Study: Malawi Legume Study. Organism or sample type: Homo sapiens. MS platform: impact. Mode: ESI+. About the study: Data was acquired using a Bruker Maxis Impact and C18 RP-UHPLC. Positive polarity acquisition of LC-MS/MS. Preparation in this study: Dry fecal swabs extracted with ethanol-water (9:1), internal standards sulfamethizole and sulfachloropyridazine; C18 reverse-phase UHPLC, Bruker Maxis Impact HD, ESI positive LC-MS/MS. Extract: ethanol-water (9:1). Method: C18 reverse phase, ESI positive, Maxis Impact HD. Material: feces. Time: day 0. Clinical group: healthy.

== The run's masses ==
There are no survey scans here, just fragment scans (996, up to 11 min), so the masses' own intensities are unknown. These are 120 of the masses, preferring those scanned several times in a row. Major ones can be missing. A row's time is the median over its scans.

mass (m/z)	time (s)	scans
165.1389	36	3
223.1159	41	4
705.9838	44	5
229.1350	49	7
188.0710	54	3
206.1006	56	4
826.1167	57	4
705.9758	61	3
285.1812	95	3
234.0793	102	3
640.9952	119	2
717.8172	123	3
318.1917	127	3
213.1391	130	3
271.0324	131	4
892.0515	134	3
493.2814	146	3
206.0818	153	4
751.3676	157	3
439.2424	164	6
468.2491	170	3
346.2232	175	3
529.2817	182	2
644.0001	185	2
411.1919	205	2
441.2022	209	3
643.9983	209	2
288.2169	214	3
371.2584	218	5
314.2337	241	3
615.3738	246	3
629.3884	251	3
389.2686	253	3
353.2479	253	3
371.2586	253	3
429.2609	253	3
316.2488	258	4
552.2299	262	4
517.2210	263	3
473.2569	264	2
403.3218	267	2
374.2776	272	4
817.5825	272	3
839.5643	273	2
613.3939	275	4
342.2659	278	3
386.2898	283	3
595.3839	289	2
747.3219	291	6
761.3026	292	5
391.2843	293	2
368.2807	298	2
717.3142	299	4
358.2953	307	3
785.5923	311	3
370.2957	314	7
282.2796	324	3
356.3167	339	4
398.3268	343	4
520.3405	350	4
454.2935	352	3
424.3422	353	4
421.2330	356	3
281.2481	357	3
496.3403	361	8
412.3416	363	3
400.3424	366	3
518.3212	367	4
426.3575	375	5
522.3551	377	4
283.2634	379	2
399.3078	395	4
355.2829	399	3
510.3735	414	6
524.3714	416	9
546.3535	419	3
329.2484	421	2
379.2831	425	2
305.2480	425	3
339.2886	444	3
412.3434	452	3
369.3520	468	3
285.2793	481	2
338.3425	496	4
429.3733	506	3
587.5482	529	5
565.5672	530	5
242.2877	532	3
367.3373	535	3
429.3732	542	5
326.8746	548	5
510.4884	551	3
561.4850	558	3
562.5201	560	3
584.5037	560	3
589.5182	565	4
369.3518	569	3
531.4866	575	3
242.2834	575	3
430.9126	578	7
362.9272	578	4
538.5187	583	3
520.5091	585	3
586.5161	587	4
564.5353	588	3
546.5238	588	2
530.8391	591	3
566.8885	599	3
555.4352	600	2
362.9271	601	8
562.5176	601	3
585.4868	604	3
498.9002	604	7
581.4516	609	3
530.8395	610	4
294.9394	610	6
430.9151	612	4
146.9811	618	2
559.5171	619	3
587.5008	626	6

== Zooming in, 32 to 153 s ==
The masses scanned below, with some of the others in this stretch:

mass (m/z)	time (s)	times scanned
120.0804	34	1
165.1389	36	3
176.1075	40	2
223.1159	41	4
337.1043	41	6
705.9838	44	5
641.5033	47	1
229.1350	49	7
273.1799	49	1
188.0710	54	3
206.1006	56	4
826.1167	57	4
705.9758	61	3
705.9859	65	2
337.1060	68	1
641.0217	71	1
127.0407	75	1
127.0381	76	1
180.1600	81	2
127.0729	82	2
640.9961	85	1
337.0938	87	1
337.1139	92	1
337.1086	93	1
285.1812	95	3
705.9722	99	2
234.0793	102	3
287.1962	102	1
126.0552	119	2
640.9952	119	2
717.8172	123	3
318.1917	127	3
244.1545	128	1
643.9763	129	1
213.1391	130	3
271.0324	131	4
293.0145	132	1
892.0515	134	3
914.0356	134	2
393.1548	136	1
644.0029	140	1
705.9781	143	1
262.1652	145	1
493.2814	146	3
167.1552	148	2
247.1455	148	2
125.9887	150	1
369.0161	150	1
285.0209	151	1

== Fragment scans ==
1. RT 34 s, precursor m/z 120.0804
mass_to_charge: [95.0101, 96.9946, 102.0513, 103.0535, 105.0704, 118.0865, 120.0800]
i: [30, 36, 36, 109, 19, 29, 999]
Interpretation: Composition C8H10N+; not identified further. A better scan would help confirm this.

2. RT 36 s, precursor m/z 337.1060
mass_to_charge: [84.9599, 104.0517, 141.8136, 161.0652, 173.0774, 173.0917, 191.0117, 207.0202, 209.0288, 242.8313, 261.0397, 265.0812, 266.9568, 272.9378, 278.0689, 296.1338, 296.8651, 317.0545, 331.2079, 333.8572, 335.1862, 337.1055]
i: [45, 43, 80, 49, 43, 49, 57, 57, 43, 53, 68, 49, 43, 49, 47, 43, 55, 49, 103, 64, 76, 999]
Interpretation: Composition C18H18NaO5+; not identified further. Another ion of the same compound would help confirm this.

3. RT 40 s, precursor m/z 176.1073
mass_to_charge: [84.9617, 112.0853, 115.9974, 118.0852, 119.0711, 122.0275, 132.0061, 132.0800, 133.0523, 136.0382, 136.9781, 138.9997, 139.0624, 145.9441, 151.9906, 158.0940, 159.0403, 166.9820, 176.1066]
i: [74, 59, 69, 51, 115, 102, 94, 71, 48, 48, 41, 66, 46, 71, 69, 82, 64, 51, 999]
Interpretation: Ion formula probably C11H14NO+.

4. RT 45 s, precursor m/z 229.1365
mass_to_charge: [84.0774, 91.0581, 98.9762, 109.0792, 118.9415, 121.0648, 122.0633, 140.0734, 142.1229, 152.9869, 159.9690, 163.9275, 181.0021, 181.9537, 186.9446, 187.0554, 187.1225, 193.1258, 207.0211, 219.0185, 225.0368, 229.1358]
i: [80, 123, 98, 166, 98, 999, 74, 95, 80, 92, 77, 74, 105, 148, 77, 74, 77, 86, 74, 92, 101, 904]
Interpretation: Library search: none. Candidate ion formulas, none certain: C11H21N2OS+ 0.09.

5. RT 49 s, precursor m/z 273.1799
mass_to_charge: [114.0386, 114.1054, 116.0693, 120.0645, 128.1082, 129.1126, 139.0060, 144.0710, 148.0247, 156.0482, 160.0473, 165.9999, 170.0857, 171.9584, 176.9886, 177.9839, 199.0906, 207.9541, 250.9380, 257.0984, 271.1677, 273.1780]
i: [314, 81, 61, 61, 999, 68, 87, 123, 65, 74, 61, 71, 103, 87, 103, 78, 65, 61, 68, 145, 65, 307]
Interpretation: Likely formula C13H24N2O4 ([M+H]+, ion C13H25N2O4+). A better scan would help confirm this.

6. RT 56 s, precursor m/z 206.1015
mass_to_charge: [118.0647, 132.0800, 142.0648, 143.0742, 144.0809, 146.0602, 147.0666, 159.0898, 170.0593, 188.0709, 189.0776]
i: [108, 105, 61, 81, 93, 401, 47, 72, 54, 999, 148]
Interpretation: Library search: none. No confident formula. By mass alone: 144.0809 C10H10N+.

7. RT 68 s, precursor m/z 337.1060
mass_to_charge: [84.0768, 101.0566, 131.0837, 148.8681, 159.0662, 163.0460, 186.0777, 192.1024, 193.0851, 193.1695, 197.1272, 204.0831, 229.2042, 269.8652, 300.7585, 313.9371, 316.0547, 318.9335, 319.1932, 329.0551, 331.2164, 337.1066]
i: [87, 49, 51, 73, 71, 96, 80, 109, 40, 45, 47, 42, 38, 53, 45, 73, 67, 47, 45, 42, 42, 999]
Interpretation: Ion formula probably C18H18NaO5+. Another ion of the same compound would help confirm this.

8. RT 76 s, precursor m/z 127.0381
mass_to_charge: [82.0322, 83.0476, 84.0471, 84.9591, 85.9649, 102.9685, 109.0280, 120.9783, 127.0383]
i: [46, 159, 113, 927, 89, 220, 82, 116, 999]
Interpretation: Likely inorganic or metal-containing ion.

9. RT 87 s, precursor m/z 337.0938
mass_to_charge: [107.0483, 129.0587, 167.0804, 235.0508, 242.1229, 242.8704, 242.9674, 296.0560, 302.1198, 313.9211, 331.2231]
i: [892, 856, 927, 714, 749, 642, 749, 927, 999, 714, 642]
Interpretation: Ion formula probably C16H18ClN2O4+. A better scan would help confirm this.

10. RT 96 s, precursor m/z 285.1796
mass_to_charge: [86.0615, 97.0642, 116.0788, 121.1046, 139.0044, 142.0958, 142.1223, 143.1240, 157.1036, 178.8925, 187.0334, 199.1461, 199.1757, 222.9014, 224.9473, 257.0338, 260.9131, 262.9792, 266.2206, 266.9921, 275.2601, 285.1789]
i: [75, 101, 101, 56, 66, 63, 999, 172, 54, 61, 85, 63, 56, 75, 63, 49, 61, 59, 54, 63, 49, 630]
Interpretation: Likely formula C14H24N2O4 ([M+H]+, ion C14H25N2O4+). Likely class: Carboxylic acids and derivatives. A better scan would help confirm this.

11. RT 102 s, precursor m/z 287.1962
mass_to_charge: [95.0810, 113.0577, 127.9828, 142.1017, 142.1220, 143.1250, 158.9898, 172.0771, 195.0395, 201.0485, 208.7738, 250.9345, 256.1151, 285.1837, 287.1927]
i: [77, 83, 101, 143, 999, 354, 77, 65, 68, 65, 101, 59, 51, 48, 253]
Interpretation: Likely formula C14H26N2O4 ([M+H]+, ion C14H27N2O4+). Likely class: Carboxylic acids and derivatives. A better scan would help confirm this.

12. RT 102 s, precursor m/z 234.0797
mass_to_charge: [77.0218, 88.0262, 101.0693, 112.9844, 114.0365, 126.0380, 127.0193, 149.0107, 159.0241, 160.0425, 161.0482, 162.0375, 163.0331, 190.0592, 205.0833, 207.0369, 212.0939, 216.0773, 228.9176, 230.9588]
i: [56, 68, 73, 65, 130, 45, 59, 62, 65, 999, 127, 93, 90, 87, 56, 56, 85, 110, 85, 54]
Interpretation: Likely formula C9H15NO4S ([M+H]+, ion C9H16NO4S+). A better scan would help confirm this.
Ranked candidates for C9H15NO4S [M+H]+:
  CC(C(=O)O)C1NC(C(=O)O)C(C)(C)S1 (in silico): 19%
  something else: 81%

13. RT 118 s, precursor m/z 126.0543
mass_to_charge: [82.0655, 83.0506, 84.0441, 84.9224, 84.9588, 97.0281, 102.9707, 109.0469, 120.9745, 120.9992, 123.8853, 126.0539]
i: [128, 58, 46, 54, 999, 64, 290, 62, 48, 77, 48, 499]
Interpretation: Assigned ions: 97.0281 C5H5O2+, 84.0441 C4H6NO+, 82.0655 C5H8N+. Likely formula C6H7NO2 ([M+H]+, ion C6H8NO2+). Some main peaks are unassigned, so the spectrum may be mixed.

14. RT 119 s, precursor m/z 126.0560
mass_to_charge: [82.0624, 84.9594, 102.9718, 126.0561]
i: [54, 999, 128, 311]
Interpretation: Composition C6H8NO2+; not identified further. A better scan would help confirm this. Some main peaks are unassigned, so the spectrum may be mixed.

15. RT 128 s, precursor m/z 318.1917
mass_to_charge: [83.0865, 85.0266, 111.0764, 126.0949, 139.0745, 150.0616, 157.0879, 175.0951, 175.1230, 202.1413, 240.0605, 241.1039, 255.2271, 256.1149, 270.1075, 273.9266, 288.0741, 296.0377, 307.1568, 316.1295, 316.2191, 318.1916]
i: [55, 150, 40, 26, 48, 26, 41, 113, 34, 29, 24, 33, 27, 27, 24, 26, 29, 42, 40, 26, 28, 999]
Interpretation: Assigned ions: 139.0745 C8H11O2+, 83.0865 C6H11+. Likely formula C15H27NO6 ([M+H]+, ion C15H28NO6+).

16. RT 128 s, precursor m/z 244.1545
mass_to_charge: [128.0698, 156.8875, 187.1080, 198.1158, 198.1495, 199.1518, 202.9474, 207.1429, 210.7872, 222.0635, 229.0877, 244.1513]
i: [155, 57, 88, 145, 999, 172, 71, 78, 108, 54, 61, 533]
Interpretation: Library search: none. Candidate ion formulas, none certain: C12H22NO4+ 0.72. The first would be C12H21NO4 as [M+H]+. Under C12H22NO4+: fragments: 198.1495 C11H20NO2+, 128.0698 C6H10NO2+. Mass differences fit CH2O2 to 198.1495.

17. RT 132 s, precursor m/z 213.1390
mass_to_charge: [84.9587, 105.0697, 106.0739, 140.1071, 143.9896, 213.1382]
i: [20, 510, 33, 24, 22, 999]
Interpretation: Composition C14H17N2+; not identified further. A better scan would help confirm this.
Ranked candidates for C14H17N2 [M]+:
  4-methyl-1-[(3-methylphenyl)methyl]pyridin-1-ium-2-amine, Cc1cccc(C[n+]2ccc(C)cc2N)c1: 13%
  3-methyl-1-[(3-methylphenyl)methyl]pyridin-1-ium-2-amine, Cc1cccc(C[n+]2cccc(C)c2N)c1: 12%
  5-methyl-1-[(3-methylphenyl)methyl]pyridin-1-ium-2-amine, Cc1cccc(C[n+]2cc(C)ccc2N)c1: 8%
  something else: 67%

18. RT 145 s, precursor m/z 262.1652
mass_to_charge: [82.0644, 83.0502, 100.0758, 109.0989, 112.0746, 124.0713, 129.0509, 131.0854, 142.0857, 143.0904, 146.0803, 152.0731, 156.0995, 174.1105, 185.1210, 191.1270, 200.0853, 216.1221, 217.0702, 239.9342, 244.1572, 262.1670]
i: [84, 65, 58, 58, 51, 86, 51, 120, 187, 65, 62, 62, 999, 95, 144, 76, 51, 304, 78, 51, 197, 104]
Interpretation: Ion formula probably C12H24NO5+. A better scan would help confirm this.

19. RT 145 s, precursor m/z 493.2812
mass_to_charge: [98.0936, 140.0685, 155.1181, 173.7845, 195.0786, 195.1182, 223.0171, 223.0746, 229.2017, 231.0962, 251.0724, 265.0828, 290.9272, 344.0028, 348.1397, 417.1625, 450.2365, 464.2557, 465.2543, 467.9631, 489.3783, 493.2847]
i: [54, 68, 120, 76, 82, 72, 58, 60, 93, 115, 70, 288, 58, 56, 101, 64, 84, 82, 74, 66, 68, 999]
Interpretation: Composition C28H37N4O4+; not identified further. A better scan would help confirm this.

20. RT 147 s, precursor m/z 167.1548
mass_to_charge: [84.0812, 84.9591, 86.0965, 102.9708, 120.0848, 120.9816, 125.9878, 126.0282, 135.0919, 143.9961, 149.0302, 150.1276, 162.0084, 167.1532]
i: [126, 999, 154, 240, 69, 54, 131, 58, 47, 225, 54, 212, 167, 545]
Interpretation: Composition C10H19N2+; not identified further. A better scan would help confirm this. Some main peaks are unassigned, so the spectrum may be mixed.

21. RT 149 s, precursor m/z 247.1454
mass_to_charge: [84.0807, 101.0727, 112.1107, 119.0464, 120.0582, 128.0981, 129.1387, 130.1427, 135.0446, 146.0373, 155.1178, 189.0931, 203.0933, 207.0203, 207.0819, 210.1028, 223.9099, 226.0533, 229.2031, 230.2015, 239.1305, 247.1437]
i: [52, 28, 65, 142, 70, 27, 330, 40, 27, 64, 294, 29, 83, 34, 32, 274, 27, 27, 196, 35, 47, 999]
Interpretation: Ion formula probably C14H19N2O2+. A better scan would help confirm this.

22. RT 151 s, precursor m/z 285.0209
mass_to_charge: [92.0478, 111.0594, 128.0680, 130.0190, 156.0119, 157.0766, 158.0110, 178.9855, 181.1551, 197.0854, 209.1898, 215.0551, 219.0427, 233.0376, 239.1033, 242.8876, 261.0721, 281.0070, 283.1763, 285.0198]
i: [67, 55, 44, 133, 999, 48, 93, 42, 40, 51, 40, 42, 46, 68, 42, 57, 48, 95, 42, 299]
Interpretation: Peaks explained: 219.0427 C10H8ClN4+, 215.0551 C10H7N4O2+, 158.0110 C5H5ClN3O+, 156.0119 C6H6NO2S+. Tentatively Sulfaclozine, Nc1ccc(S(=O)(=O)Nc2cncc(Cl)n2)cc1 (C10H9ClN4O2S, [M+H]+).
Ranked candidates for C10H9ClN4O2S [M+H]+:
  Sulfaclozine, Nc1ccc(S(=O)(=O)Nc2cncc(Cl)n2)cc1: 58%
  Sulfachloropyridazine, Nc1ccc(S(=O)(=O)Nc2ccc(Cl)nn2)cc1: 35%
  sulfachlorpyrazine, Nc1ccc(S(=O)(=O)Nc2cnc(Cl)cn2)cc1: 3%
  something else: 4%

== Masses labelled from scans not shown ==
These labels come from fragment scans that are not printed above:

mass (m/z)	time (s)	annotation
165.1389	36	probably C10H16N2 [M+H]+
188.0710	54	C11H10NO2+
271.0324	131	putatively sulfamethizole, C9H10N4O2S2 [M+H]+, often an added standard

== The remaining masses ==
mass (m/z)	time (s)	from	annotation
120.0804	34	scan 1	probably C8H10N+
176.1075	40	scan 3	tentatively C11H14NO+
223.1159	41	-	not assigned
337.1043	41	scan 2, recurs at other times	probably C18H18NaO5+ (perhaps background, or a peak's tail)
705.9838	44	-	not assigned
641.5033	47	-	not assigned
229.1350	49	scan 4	not assigned
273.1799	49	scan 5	probably C13H24N2O4 [M+H]+
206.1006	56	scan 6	not assigned
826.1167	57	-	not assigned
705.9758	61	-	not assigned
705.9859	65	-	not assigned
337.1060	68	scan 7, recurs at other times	tentatively C18H18NaO5+ (perhaps background, or a peak's tail)
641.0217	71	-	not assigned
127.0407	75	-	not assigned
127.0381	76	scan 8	probably an inorganic or metal-containing ion
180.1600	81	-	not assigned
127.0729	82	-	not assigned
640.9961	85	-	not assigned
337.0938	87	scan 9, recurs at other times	tentatively C16H18ClN2O4+ (perhaps background, or a peak's tail)
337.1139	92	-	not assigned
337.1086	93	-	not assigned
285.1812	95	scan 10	probably C14H24N2O4 [M+H]+
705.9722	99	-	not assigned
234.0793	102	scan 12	probably C9H15NO4S [M+H]+
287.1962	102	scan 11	probably C14H26N2O4 [M+H]+
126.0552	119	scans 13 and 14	probably C6H7NO2 [M+H]+ (the spectrum may be mixed)
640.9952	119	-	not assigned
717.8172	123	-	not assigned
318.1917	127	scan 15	probably C15H27NO6 [M+H]+
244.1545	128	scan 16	not assigned
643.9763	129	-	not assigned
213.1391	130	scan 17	probably C14H17N2+
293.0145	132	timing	probably [M+Na]+ of the molecule that gives 271.0324 (putatively sulfamethizole), often an added standard
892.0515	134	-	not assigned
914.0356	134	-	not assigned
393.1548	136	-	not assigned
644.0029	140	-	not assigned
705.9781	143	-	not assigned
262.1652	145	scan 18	tentatively C12H24NO5+
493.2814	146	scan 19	probably C28H37N4O4+
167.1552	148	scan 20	probably C10H19N2+ (the spectrum may be mixed)
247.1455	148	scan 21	tentatively C14H19N2O2+
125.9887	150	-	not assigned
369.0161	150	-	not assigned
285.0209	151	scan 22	tentatively Sulfaclozine, C10H9ClN4O2S [M+H]+, often an added standard

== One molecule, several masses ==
- At 131 s, 2 masses probably come from one molecule, putatively sulfamethizole (C9H10N4O2S2), often an added standard: 271.0324 [M+H]+ and 293.0145 [M+Na]+.